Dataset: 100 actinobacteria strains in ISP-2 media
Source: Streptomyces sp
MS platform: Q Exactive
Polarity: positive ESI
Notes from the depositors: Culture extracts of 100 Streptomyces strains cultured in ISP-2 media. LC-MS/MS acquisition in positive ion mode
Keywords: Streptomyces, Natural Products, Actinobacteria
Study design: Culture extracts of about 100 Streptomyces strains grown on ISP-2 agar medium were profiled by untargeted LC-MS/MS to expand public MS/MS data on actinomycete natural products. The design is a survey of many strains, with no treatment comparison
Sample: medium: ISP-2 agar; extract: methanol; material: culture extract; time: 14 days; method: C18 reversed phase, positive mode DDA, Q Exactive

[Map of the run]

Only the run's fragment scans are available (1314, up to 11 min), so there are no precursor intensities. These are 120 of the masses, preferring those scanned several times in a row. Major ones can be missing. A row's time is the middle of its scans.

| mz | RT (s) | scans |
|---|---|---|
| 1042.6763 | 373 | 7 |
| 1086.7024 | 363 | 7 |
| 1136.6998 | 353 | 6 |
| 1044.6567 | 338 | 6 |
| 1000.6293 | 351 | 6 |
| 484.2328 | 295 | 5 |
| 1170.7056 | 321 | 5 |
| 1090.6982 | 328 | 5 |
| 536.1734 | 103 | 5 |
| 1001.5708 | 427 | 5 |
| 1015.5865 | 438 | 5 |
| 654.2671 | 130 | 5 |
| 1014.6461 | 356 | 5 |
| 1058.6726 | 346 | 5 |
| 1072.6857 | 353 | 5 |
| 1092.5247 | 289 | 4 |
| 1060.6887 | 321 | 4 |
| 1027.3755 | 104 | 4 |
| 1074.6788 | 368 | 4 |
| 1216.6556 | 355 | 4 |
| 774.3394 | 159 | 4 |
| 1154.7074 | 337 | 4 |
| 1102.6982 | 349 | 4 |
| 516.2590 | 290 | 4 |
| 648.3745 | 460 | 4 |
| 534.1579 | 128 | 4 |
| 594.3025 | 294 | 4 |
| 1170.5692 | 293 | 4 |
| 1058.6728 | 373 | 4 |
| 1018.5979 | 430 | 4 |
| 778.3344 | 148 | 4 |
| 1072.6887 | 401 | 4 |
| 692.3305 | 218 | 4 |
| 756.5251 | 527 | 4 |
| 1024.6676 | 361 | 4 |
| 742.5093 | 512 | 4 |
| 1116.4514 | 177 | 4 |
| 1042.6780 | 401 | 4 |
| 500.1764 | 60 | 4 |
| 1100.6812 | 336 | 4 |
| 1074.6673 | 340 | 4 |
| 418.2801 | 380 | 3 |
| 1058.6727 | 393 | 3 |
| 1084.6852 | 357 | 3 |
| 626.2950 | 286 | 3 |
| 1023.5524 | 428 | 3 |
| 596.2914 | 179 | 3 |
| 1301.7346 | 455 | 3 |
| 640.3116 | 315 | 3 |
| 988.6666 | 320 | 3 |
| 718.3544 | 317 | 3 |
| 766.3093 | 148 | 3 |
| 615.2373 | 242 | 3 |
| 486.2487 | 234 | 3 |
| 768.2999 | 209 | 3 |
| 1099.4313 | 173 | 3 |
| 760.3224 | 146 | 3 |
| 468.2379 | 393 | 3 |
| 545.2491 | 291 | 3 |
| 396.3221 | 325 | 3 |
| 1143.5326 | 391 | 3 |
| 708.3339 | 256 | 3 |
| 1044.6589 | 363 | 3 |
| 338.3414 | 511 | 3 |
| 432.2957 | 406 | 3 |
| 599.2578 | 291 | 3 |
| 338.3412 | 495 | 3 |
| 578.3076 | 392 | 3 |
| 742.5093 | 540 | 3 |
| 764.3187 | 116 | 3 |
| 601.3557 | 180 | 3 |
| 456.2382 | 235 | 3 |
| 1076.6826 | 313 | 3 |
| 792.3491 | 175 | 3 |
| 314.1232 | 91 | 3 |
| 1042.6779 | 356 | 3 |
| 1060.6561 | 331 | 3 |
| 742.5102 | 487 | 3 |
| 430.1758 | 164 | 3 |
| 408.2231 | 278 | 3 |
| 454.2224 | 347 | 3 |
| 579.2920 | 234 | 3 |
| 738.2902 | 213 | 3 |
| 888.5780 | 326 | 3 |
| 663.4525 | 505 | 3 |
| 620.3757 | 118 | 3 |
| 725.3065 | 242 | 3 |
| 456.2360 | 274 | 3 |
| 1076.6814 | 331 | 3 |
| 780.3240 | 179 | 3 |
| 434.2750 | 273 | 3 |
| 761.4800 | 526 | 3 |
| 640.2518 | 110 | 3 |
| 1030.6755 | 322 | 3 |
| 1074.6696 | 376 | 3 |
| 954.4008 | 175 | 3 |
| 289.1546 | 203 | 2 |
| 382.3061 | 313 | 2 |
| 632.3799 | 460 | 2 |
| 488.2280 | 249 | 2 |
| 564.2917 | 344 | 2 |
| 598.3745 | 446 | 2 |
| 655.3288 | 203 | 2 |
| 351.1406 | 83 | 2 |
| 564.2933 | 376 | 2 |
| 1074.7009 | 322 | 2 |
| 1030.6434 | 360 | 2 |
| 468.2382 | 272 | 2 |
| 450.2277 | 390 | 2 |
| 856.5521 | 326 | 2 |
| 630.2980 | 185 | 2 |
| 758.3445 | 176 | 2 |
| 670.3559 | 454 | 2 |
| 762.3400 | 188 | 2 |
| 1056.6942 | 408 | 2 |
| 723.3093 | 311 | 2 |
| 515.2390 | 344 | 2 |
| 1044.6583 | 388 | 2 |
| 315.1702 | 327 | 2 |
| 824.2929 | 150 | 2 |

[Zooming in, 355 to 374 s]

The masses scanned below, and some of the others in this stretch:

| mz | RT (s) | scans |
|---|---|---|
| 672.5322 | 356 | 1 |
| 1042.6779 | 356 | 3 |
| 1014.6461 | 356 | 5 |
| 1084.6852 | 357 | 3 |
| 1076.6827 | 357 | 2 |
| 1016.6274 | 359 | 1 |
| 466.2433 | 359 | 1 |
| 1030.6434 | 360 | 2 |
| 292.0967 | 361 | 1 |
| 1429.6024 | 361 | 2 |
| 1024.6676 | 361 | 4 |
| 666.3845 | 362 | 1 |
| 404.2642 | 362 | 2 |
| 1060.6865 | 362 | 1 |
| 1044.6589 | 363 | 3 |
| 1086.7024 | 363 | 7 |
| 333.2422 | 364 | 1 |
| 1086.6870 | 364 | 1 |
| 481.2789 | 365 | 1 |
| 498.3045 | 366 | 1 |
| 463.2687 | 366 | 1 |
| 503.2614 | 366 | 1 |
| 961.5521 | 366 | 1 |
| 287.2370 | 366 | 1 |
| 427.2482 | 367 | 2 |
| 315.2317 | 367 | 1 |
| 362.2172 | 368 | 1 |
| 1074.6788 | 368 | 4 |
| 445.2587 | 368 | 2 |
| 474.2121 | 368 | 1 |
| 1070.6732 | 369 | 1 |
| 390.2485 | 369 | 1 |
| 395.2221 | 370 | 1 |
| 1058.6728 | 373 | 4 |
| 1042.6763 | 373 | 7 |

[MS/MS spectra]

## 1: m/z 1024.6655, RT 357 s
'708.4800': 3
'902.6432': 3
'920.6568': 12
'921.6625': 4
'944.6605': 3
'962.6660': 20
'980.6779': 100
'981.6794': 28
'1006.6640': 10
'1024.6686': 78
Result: Neutral losses: CO2 to 980.6779. Tentative composition C54H94N3O15+. Confidence 0.72.

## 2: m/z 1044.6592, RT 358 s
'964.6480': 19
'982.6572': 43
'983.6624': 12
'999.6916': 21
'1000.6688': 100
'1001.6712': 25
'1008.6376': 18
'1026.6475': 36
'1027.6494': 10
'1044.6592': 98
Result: Neutral losses: H2O to 1026.6475, 2 H2O to 1008.6376, CO2 to 1000.6688. Assigned ions: 1000.6688 C52H94N3O15+, 982.6572 C52H92N3O14+. [M+H]+ of C53H93N3O17; a weak lead is Neocopiamycin A, CC(CCCC=CCCCNC(=N)N)CC(C)C1OC(=O)C=CC(C)C(O)CC(O)C(C)C(O)CCC(C)C(O)CC2(O)OC(CC(OC(=O)CC(=O)O)CC(O)CC(O)C(C)C(O)C=CC1C)CC(O)C2O or something close to it. Confidence 0.53. Class: Macrolides and analogues.
Chance of each structure for C53H93N3O17 [M+H]+:
  0.45 Neocopiamycin A, CC(CCCC=CCCCNC(=N)N)CC(C)C1OC(=O)C=CC(C)C(O)CC(O)C(C)C(O)CCC(C)C(O)CC2(O)OC(CC(OC(=O)CC(=O)O)CC(O)CC(O)C(C)C(O)C=CC1C)CC(O)C2O
  0.03 CNC(=N)NCCCC=CCCCC(C)CC(C)C1CC=CC(O)C(C)C(O)CC(O)CC(OC(=O)CC(=O)O)CC2CC(O)C(O)C(O)(CC(O)C(C)CCC(O)C(C)C(O)CC(O)C(C)C=CC(=O)O1)O2 (in silico)
  0.52 none of these

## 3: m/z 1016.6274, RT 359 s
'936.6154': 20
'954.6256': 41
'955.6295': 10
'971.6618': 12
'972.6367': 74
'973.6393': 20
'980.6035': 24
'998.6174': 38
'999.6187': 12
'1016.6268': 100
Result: Neutral losses: H2O to 998.6174, 2 H2O to 980.6035, CO2 to 972.6367. Fragment formulas: 998.6174 C51H88N3O16+, 972.6367 C50H90N3O15+, 954.6256 C50H88N3O14+. Ion C51H90N3O17+, likely [M+H]+ of C51H89N3O17; structure open. Confidence 0.79. Class: Macrolides and analogues.

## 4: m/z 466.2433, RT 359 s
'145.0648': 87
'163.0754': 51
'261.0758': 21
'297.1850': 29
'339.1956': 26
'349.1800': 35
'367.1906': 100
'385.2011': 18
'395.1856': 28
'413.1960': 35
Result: Fragments: 367.1906 C23H27O4+, 163.0754 C10H11O2+, 145.0648 C10H9O+. Tentative composition C24H36NO8+. Confidence 0.87.

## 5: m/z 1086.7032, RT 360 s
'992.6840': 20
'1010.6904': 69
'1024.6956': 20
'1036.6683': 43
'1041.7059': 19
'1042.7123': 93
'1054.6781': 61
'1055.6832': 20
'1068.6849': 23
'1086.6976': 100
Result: Neutral losses: CH4O to 1054.6781, CO2 to 1042.7123.

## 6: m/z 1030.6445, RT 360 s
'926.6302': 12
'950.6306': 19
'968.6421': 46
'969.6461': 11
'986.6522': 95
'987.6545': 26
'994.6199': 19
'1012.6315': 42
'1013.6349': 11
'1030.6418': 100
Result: Neutral losses: H2O to 1012.6315, 2 H2O to 994.6199, CO2 to 986.6522.

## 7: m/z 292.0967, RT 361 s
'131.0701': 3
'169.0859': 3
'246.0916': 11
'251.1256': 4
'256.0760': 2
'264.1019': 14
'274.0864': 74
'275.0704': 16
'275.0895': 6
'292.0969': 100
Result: Neutral losses: NH3 to 275.0704, H2O to 274.0864, CO to 264.1019, CH2O2 to 246.0916. Assigned product ions: 275.0704 C18H11O3+, 274.0864 C18H12NO2+, 264.1019 C17H14NO2+, 246.0916 C17H12NO+. Ion C18H14NO3+, likely [M+H]+ of C18H13NO3; structure open. Confidence 0.83.

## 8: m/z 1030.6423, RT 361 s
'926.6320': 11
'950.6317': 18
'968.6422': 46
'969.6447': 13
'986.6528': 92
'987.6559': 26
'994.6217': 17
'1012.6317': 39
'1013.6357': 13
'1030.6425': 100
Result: Neutral losses: H2O to 1012.6317, 2 H2O to 994.6217, CO2 to 986.6528.

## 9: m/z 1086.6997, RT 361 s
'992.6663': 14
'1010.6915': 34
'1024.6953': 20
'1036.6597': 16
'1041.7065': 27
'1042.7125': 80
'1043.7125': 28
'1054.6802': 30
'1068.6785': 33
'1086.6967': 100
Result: Neutral losses: CO2 to 1042.7125.

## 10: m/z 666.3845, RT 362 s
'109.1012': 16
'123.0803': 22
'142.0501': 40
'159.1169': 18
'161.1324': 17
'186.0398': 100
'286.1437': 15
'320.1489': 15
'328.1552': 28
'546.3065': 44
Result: Fragment formulas: 546.3065 C30H44NO8+, 186.0398 C7H8NO5+, 142.0501 C6H8NO3+. Ion C35H56NO11+, likely [M+H]+ of C35H55NO11; structure open. Confidence 0.85.

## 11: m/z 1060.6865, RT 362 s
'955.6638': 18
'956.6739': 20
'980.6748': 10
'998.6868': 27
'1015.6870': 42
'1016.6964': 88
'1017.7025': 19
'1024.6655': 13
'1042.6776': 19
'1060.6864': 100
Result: Neutral losses: H2O to 1042.6776, 2 H2O to 1024.6655, CO2 to 1016.6964. Tentative composition C54H98N3O17+. Another ion of the same compound would help confirm this. Confidence 0.85.

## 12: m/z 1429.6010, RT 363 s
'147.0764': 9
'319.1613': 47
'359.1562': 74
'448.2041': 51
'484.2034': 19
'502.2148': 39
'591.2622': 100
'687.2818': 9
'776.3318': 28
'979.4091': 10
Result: Small ions: 147.0764 C5H11N2O3+.

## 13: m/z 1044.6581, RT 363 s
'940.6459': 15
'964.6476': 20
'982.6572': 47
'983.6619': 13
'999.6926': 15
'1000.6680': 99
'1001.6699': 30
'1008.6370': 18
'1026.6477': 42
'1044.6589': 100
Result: Neutral losses: H2O to 1026.6477, 2 H2O to 1008.6370, CO2 to 1000.6680. Fragments: 1026.6477 C53H92N3O16+, 1008.6370 C53H90N3O15+, 1000.6680 C52H94N3O15+, 982.6572 C52H92N3O14+, 964.6476 C52H90N3O13+, 940.6459 C50H90N3O13+. [M+H]+ of C53H93N3O17; a weak lead is Neocopiamycin A, CC(CCCC=CCCCNC(=N)N)CC(C)C1OC(=O)C=CC(C)C(O)CC(O)C(C)C(O)CCC(C)C(O)CC2(O)OC(CC(OC(=O)CC(=O)O)CC(O)CC(O)C(C)C(O)C=CC1C)CC(O)C2O or something close to it. Confidence 0.53. Class: Macrolides and analogues.
Chance of each structure for C53H93N3O17 [M+H]+:
  0.45 Neocopiamycin A, CC(CCCC=CCCCNC(=N)N)CC(C)C1OC(=O)C=CC(C)C(O)CC(O)C(C)C(O)CCC(C)C(O)CC2(O)OC(CC(OC(=O)CC(=O)O)CC(O)CC(O)C(C)C(O)C=CC1C)CC(O)C2O
  0.03 CNC(=N)NCCCC=CCCCC(C)CC(C)C1CC=CC(O)C(C)C(O)CC(O)CC(OC(=O)CC(=O)O)CC2CC(O)C(O)C(O)(CC(O)C(C)CCC(O)C(C)C(O)CC(O)C(C)C=CC(=O)O1)O2 (in silico)
  0.52 none of these

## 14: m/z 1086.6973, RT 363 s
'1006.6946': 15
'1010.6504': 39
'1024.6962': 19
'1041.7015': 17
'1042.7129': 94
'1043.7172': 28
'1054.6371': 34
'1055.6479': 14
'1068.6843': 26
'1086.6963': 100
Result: Neutral losses: H2O to 1068.6843.

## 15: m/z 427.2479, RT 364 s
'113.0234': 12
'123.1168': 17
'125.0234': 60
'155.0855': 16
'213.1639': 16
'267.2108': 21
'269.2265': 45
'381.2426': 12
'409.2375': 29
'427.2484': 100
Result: Fragment formulas: 409.2375 C26H33O4+, 269.2265 C20H29+, 267.2108 C20H27+, 125.0234 C6H5O3+. Composition C26H35O5+; not identified further. Confidence 1.00.

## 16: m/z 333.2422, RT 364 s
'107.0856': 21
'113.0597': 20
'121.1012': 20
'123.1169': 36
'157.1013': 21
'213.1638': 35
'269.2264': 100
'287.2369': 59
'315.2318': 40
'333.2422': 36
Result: Assigned product ions: 315.2318 C21H31O2+, 287.2369 C20H31O+, 269.2264 C20H29+. Ion C21H33O3+, likely [M+H]+ of C21H32O3; structure open. Confidence 0.89.

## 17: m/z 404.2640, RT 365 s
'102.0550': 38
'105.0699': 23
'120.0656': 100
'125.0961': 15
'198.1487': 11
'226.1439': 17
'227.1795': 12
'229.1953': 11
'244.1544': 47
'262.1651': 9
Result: Assigned ions: 244.1544 C12H22NO4+, 120.0656 C4H10NO3+, 105.0699 C8H9+, 102.0550 C4H8NO2+. Ion C20H38NO7+, likely [M+H]+ of C20H37NO7; structure open. Confidence 0.99.

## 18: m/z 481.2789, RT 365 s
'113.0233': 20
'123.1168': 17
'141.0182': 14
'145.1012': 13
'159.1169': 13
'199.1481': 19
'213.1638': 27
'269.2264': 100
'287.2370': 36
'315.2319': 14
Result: Fragments: 287.2370 C20H31O+, 269.2264 C20H29+, 213.1638 C16H21+. Tentative composition C26H41O8+. Confidence 0.84.

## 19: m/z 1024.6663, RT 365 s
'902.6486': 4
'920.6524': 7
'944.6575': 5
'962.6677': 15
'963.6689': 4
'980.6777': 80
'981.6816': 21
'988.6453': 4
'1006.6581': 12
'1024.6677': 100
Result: Neutral losses: H2O to 1006.6581, CO2 to 980.6777. Fragment formulas: 980.6777 C53H94N3O13+, 962.6677 C53H92N3O12+. Ion C54H94N3O15+, likely [M+H]+ of C54H93N3O15; structure open. Confidence 0.71.

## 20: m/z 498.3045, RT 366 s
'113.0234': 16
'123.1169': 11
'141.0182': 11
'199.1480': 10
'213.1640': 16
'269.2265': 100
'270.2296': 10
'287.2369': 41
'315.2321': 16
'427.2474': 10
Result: Peaks explained: 287.2369 C20H31O+, 269.2265 C20H29+, 213.1640 C16H21+, 113.0234 C5H5O3+. Ion C26H44NO8+, likely [M+NH4]+ of C26H40O8; structure open. Confidence 0.97.

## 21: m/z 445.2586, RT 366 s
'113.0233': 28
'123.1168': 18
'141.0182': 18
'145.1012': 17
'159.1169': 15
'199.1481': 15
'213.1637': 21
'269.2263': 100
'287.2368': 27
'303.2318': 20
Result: Fragments: 287.2368 C20H31O+, 269.2263 C20H29+, 213.1637 C16H21+, 113.0233 C5H5O3+. Composition C26H37O6+; not identified further. Confidence 0.94.

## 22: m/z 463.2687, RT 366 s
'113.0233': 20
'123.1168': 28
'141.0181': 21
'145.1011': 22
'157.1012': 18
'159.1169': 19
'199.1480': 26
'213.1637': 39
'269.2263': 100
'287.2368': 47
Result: Appears at about the same time as scan 20, and the two masses fit one molecule, C26H40O8, as [M+NH4]+ there and [M+H-H2O]+ here. That would make the ion C26H39O7+.

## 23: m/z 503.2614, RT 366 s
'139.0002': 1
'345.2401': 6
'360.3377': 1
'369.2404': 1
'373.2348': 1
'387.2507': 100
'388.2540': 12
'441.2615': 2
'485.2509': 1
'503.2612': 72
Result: Comes out with scan 20, and the two masses fit one molecule, C26H40O8, as [M+NH4]+ there and [M+Na]+ here. That would make the ion C26H40NaO8+.

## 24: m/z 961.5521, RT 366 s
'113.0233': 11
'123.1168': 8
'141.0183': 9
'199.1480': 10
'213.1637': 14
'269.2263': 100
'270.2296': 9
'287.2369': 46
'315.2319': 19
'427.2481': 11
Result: Elutes with scan 20, and the two masses fit one molecule, C26H40O8, as [M+NH4]+ there and [2M+H]+ here. The ion is then C52H81O16+.

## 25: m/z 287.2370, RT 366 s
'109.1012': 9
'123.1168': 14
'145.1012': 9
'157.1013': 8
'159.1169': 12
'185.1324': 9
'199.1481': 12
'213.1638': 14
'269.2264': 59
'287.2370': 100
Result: Assigned product ions: 269.2264 C20H29+, 123.1168 C9H15+. Composition C20H31O+; not identified further. Confidence 1.00.

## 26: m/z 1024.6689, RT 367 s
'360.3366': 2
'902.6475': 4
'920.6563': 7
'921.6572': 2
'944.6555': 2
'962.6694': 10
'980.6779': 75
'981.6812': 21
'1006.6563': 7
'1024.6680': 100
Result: Neutral losses: CO2 to 980.6779. Fragment formulas: 1006.6563 C54H92N3O14+, 980.6779 C53H94N3O13+, 962.6694 C53H92N3O12+, 920.6563 C51H90N3O11+. Ion C54H94N3O15+, likely [M+H]+ of C54H93N3O15; structure open. Confidence 0.71.

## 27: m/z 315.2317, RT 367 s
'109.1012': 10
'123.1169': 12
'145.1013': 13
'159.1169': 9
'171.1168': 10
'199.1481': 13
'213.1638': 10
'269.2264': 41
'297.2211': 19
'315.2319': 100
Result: Appears at about the same time as scan 16, and the two masses fit one molecule, C21H32O3, as [M+H]+ there and [M+H-H2O]+ here. So this ion is probably C21H31O2+.

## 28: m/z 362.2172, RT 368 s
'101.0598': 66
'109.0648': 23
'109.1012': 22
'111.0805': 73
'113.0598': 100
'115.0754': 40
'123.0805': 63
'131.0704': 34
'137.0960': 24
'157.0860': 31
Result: Assigned product ions: 113.0598 C6H9O2+, 111.0805 C7H11O+, 101.0598 C5H9O2+. Ion C17H32NO7+, likely [M+NH4]+ of C17H28O7; structure open. Confidence 0.75.

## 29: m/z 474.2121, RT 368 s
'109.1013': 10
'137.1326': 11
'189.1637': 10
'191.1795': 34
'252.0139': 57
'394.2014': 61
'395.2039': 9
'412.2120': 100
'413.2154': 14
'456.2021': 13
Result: Assigned product ions: 412.2120 C24H30NO5+, 394.2014 C24H28NO4+. Composition C25H32NO8+; not identified further. Confidence 1.00. Class: Naphthopyrans.

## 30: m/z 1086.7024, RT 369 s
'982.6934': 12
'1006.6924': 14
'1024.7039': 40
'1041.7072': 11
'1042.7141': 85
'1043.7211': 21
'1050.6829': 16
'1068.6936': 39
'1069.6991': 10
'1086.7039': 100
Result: Neutral losses: H2O to 1068.6936, 2 H2O to 1050.6829, CO2 to 1042.7141.

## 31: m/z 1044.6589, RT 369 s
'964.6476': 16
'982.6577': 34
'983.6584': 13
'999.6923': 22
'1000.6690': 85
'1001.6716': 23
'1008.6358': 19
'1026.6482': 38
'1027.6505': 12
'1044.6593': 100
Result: Neutral losses: H2O to 1026.6482, 2 H2O to 1008.6358, CO2 to 1000.6690. Assigned ions: 1026.6482 C53H92N3O16+, 1008.6358 C53H90N3O15+, 1000.6690 C52H94N3O15+, 982.6577 C52H92N3O14+, 964.6476 C52H90N3O13+. [M+H]+ of C53H93N3O17; a weak lead is Neocopiamycin A, CC(CCCC=CCCCNC(=N)N)CC(C)C1OC(=O)C=CC(C)C(O)CC(O)C(C)C(O)CCC(C)C(O)CC2(O)OC(CC(OC(=O)CC(=O)O)CC(O)CC(O)C(C)C(O)C=CC1C)CC(O)C2O or something close to it. Confidence 0.52. Class: Macrolides and analogues.
Chance of each structure for C53H93N3O17 [M+H]+:
  0.45 Neocopiamycin A, CC(CCCC=CCCCNC(=N)N)CC(C)C1OC(=O)C=CC(C)C(O)CC(O)C(C)C(O)CCC(C)C(O)CC2(O)OC(CC(OC(=O)CC(=O)O)CC(O)CC(O)C(C)C(O)C=CC1C)CC(O)C2O
  0.03 CNC(=N)NCCCC=CCCCC(C)CC(C)C1CC=CC(O)C(C)C(O)CC(O)CC(OC(=O)CC(=O)O)CC2CC(O)C(O)C(O)(CC(O)C(C)CCC(O)C(C)C(O)CC(O)C(C)C=CC(=O)O1)O2 (in silico)
  0.52 none of these

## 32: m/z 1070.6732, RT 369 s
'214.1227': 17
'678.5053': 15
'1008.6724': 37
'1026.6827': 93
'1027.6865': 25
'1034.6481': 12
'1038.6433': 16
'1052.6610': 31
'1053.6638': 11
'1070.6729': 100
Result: Neutral losses: H2O to 1052.6610, CH4O to 1038.6433, 2 H2O to 1034.6481, CO2 to 1026.6827.

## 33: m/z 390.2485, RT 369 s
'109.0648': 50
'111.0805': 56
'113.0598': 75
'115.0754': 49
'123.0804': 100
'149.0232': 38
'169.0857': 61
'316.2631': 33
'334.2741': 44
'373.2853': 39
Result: Tentative composition C19H36NO7+. The call may need more than this one scan. Confidence 0.59.

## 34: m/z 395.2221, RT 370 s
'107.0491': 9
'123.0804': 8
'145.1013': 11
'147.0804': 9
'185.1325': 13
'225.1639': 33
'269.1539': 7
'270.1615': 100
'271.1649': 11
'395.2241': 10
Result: Fragments: 225.1639 C17H21+, 185.1325 C14H17+, 147.0804 C10H11O+, 145.1013 C11H13+, 123.0804 C8H11O+, 107.0491 C7H7O+. Composition C25H31O4+; not identified further. Confidence 0.96.

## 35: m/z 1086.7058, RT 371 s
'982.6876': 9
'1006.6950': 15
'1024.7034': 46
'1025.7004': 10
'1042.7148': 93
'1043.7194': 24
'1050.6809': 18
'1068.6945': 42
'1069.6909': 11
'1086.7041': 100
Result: Neutral losses: H2O to 1068.6945, 2 H2O to 1050.6809, CO2 to 1042.7148.

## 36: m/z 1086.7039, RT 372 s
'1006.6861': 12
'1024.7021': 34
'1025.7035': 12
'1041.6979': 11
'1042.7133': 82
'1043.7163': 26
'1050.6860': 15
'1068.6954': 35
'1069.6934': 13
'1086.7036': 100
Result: Neutral losses: H2O to 1068.6954, 2 H2O to 1050.6860, CO2 to 1042.7133.

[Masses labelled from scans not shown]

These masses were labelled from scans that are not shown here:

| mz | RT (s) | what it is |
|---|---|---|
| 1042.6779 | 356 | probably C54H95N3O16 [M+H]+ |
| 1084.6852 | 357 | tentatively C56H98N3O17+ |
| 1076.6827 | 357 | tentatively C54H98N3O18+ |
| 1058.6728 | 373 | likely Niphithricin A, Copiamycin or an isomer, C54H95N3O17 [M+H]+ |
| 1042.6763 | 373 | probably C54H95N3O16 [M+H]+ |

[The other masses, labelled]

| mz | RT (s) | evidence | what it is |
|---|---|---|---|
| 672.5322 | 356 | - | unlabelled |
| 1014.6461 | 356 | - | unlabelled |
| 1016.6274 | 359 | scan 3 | probably C51H89N3O17 [M+H]+ |
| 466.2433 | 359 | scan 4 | tentatively C24H36NO8+ |
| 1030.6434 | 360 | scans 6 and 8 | unlabelled |
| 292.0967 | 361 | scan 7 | probably C18H13NO3 [M+H]+ |
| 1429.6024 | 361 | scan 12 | unlabelled |
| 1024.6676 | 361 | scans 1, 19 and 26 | probably C54H93N3O15 [M+H]+ |
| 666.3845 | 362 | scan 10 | probably C35H55NO11 [M+H]+ |
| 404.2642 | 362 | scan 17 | probably C20H37NO7 [M+H]+ |
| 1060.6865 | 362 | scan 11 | tentatively C54H98N3O17+ |
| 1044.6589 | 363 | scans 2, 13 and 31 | tentatively Neocopiamycin A or an isomer, C53H93N3O17 [M+H]+ |
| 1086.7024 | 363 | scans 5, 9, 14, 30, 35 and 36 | unlabelled |
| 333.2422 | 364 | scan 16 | probably C21H32O3 [M+H]+ |
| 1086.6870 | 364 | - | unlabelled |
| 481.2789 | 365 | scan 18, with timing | probably [M+H]+ of the molecule that gives 498.3045 (C26H40O8) |
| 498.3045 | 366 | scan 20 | probably C26H40O8 [M+NH4]+ |
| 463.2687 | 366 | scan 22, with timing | probably [M+H-H2O]+ of the molecule that gives 498.3045 (C26H40O8) |
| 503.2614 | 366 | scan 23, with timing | probably [M+Na]+ of the molecule that gives 498.3045 (C26H40O8) |
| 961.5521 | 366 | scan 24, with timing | probably [2M+H]+ of the molecule that gives 498.3045 (C26H40O8) |
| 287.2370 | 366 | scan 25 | C20H31O+ |
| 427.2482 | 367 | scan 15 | C26H35O5+ |
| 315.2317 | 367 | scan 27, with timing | probably [M+H-H2O]+ of the molecule that gives 333.2422 (C21H32O3) |
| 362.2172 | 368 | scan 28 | probably C17H28O7 [M+NH4]+ |
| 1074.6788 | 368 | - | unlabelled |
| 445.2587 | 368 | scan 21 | C26H37O6+ |
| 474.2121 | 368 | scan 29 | C25H32NO8+ |
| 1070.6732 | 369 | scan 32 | unlabelled |
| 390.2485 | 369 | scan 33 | tentatively C19H36NO7+ |
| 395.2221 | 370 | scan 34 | C25H31O4+ |

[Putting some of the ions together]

- At 364 s, 2 masses probably come from one molecule, C21H32O3: 333.2422 [M+H]+ and 315.2317 [M+H-H2O]+.
- At 366 s, 5 masses probably come from one molecule, C26H40O8: 498.3045 [M+NH4]+, 481.2789 [M+H]+, 503.2614 [M+Na]+, 463.2687 [M+H-H2O]+ and 961.5521 [2M+H]+.